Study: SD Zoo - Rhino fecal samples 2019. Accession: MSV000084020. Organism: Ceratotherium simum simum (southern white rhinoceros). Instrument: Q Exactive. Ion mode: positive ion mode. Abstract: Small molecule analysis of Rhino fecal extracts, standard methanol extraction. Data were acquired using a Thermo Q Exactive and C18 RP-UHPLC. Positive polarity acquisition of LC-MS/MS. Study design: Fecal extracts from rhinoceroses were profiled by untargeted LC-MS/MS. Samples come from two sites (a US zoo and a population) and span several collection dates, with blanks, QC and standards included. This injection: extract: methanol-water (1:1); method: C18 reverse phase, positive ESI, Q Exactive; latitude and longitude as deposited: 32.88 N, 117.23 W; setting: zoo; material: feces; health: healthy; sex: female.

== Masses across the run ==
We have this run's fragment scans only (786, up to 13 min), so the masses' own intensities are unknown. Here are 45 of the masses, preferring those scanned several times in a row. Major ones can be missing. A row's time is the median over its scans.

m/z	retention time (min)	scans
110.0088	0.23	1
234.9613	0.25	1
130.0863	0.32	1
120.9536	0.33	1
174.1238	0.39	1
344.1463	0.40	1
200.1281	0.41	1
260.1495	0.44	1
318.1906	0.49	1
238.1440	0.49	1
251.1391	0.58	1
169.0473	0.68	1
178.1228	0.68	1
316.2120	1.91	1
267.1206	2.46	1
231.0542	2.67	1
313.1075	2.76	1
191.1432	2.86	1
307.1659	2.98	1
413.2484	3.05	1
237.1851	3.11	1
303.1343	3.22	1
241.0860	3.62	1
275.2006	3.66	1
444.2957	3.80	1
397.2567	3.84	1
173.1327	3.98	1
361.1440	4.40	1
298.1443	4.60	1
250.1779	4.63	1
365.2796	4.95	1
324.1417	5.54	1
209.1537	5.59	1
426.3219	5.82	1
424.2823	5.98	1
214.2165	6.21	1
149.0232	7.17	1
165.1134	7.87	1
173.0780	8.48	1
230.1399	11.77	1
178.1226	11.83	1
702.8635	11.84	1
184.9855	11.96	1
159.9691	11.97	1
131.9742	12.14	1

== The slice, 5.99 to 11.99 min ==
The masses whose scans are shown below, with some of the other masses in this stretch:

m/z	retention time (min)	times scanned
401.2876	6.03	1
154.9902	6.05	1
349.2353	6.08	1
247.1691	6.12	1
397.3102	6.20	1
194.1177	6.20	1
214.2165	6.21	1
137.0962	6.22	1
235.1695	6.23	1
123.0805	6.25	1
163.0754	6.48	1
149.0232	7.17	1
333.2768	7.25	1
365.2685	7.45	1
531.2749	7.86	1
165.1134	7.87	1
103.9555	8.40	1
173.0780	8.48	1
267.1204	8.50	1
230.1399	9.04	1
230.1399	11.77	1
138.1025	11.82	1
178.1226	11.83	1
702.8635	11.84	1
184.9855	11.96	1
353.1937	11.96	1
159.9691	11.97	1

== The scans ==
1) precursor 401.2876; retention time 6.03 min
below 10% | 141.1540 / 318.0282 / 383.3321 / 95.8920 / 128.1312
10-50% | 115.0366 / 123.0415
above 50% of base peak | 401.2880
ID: Ion C20H42NaO6+, likely [M+Na]+ of C20H42O6; structure open. A better scan would help confirm this. Estimated probability 0.80.
Peaks: 401.2880: precursor | 115.0366: C3H8NaO3+

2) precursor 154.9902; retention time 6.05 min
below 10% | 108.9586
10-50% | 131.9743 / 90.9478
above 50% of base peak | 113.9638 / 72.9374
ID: Reads as inorganic or metal-containing ion. Estimated probability 0.80.

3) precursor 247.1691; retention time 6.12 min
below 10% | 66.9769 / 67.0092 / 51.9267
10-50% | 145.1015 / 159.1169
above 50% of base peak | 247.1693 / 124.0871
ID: Ion formula C16H23O2+; adduct and structure open. A better scan would help confirm this.

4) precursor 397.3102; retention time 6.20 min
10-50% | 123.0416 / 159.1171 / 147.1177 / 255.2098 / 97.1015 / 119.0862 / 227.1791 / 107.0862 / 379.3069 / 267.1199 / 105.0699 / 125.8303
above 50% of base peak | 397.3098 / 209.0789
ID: Best ion formula, uncertain: C27H41O2+. A better scan would help confirm this.

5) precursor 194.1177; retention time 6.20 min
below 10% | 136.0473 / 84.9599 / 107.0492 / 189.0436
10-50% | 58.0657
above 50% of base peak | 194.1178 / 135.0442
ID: Tentatively (4-carboxyphenyl)methyl-trimethylazanium, C[N+](C)(C)Cc1ccc(C(=O)O)cc1 (C11H16NO2, [M]+). Estimated probability 0.57.
Ranked candidates for C11H16NO2 [M]+: 57% (4-carboxyphenyl)methyl-trimethylazanium, C[N+](C)(C)Cc1ccc(C(=O)O)cc1 | 6% (3-carboxyphenyl)methyl-trimethylazanium, C[N+](C)(C)Cc1cccc(C(=O)O)c1 | 37% something else
Peaks: 194.1178: precursor | 135.0442: C8H7O2+ (C3H9N lost) | 58.0657: C3H8N+ (C8H8O2 lost)

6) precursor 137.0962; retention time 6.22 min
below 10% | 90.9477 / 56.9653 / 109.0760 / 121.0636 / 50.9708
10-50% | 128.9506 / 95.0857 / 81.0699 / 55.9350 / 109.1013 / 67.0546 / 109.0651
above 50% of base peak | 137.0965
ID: Ion formula C9H13O+; adduct and structure open. Estimated probability 1.00.
Peaks: 137.0965: precursor | 109.1013: C8H13+ (CO lost) | 109.0651: C7H9O+ (C2H4 lost) | 95.0857: C7H11+ (C2H2O lost) | 81.0699: C6H9+ (C3H4O lost) | 67.0546: C5H7+ (C4H6O lost)

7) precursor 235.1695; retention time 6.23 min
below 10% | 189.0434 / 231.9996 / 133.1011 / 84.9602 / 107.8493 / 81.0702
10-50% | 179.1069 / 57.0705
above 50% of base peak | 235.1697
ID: Likely 3,5-Ditert-butyl-4-hydroxybenzaldehyde, CC(C)(C)c1cc(C=O)cc(C(C)(C)C)c1O (C15H22O2, [M+H]+). Estimated probability 0.87.
Ranked candidates for C15H22O2 [M+H]+: 87% 3,5-Ditert-butyl-4-hydroxybenzaldehyde, CC(C)(C)c1cc(C=O)cc(C(C)(C)C)c1O | 6% 3,5-Di-tert-butylsalicylaldehyde, CC(C)(C)c1cc(C=O)c(O)c(C(C)(C)C)c1 | 7% something else
Peaks: 235.1697: precursor | 179.1069: C11H15O2+ from *c1cc(C=O)cc(C(C)(C)C)c1O | 133.1011: C10H13+ (C5H10O2 lost) | 57.0705: C4H9+ from *C(C)(C)C

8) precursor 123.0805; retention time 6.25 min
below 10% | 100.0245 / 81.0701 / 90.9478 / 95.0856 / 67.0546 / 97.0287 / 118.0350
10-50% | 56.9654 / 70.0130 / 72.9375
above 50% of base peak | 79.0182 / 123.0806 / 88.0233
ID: Ion C8H11O+, likely [M+H]+ of C8H10O; structure open.

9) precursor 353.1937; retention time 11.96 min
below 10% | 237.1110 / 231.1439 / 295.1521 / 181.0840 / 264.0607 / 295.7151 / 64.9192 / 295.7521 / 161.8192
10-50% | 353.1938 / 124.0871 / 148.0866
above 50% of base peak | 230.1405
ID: Candidate ion formulas, none certain: C15H25N6O4+ 0.22. Fragments with one fitting formula: 148.0866 C8H10N3+, 124.0871 C6H10N3+.

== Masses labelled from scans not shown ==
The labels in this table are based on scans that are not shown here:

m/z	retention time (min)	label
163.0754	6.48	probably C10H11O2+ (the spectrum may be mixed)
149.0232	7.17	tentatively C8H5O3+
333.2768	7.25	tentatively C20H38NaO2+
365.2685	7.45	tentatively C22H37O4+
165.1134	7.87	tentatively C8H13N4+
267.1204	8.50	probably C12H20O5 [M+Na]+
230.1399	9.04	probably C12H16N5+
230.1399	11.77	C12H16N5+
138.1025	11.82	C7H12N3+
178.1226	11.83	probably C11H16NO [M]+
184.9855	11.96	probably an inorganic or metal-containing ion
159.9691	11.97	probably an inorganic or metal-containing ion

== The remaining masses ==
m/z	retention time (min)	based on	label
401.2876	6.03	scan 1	probably C20H42O6 [M+Na]+
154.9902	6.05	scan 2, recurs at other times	probably an inorganic or metal-containing ion (perhaps background, or a peak's tail)
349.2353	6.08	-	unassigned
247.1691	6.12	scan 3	probably C16H23O2+
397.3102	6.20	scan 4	tentatively C27H41O2+
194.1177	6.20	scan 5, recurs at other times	tentatively (4-carboxyphenyl)methyl-trimethylazanium, C11H16NO2 [M]+, usually a lab contaminant (perhaps background, or a peak's tail)
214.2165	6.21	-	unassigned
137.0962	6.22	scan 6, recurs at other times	C9H13O+ (perhaps background, or a peak's tail)
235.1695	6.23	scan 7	likely 3,5-Ditert-butyl-4-hydroxybenzaldehyde, C15H22O2 [M+H]+, usually a lab contaminant
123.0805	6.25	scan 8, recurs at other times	probably C8H10O [M+H]+ (perhaps background, or a peak's tail)
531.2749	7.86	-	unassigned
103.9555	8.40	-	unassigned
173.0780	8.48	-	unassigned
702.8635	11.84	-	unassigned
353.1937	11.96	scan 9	unassigned